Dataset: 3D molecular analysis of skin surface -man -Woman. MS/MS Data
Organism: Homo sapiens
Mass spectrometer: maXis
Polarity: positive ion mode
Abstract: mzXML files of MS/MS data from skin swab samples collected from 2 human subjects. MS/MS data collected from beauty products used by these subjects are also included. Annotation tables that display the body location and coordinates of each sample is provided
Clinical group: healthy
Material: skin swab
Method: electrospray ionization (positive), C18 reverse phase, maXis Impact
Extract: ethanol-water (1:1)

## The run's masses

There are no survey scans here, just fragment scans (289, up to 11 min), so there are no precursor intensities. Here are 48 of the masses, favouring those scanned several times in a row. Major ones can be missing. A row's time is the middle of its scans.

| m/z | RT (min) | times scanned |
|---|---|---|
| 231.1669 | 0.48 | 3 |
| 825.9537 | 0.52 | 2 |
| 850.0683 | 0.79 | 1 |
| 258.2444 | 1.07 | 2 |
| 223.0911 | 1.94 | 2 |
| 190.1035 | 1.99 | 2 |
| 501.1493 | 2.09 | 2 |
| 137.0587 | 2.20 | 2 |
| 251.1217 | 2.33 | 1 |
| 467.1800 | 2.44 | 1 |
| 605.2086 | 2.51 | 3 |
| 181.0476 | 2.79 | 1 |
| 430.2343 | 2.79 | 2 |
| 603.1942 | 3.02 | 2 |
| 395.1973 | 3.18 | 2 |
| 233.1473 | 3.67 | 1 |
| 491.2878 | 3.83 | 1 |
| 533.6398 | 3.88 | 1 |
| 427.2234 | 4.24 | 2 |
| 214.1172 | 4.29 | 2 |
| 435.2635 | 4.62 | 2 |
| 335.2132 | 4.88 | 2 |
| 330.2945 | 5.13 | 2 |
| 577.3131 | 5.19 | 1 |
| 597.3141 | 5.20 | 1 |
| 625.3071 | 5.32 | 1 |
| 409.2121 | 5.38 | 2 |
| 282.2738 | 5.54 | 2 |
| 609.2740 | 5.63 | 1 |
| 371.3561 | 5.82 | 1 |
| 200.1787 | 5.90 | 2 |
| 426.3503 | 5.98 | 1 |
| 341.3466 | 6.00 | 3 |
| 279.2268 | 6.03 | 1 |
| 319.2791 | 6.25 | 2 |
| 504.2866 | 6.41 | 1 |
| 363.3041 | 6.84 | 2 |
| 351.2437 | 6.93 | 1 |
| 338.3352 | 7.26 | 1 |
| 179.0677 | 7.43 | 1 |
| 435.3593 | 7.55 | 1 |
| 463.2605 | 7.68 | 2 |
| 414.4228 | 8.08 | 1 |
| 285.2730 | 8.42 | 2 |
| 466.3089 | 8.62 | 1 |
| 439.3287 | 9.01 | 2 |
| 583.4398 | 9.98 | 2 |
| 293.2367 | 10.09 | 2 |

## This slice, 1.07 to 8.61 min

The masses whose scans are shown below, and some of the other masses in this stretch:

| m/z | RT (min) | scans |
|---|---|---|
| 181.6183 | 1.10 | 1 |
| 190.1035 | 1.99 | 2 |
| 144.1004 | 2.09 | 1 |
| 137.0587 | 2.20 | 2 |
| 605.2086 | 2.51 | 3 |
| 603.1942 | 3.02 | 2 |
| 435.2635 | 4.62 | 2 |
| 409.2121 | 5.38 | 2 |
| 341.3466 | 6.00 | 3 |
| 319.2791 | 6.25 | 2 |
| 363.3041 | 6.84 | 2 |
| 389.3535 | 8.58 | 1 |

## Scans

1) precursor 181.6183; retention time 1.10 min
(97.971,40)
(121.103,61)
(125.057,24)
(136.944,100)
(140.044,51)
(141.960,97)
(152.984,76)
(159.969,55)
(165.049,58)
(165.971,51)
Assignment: Reads as inorganic or metal-containing ion.

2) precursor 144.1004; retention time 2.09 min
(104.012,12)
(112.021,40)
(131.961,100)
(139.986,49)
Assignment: Best ion formula, uncertain: C7H14NO2+. Possibly formed in the source. Some main peaks are unassigned, so the spectrum may be mixed.

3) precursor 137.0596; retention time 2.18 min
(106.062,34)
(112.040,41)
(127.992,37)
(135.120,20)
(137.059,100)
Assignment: Best ion formula, uncertain: C8H9O2+. A better scan would help confirm this. Some main peaks are unassigned, so the spectrum may be mixed.

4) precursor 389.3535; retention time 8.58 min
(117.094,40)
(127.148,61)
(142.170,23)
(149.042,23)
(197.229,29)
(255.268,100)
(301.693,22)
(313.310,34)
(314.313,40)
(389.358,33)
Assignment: Best ion formula, uncertain: C25H45N2O+. Some main peaks are unassigned, so the spectrum may be mixed.

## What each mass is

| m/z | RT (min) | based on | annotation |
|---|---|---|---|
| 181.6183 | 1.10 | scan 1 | probably an inorganic or metal-containing ion |
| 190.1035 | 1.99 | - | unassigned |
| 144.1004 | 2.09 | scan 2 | tentatively C7H14NO2+ (the spectrum may be mixed) |
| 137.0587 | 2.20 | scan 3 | tentatively C8H9O2+ (the spectrum may be mixed) |
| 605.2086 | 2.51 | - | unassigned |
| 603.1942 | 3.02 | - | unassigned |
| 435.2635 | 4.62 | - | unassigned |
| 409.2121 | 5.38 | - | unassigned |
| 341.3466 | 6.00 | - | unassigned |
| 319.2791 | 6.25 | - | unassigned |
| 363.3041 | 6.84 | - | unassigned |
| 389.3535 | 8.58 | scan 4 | tentatively C25H45N2O+ (the spectrum may be mixed) |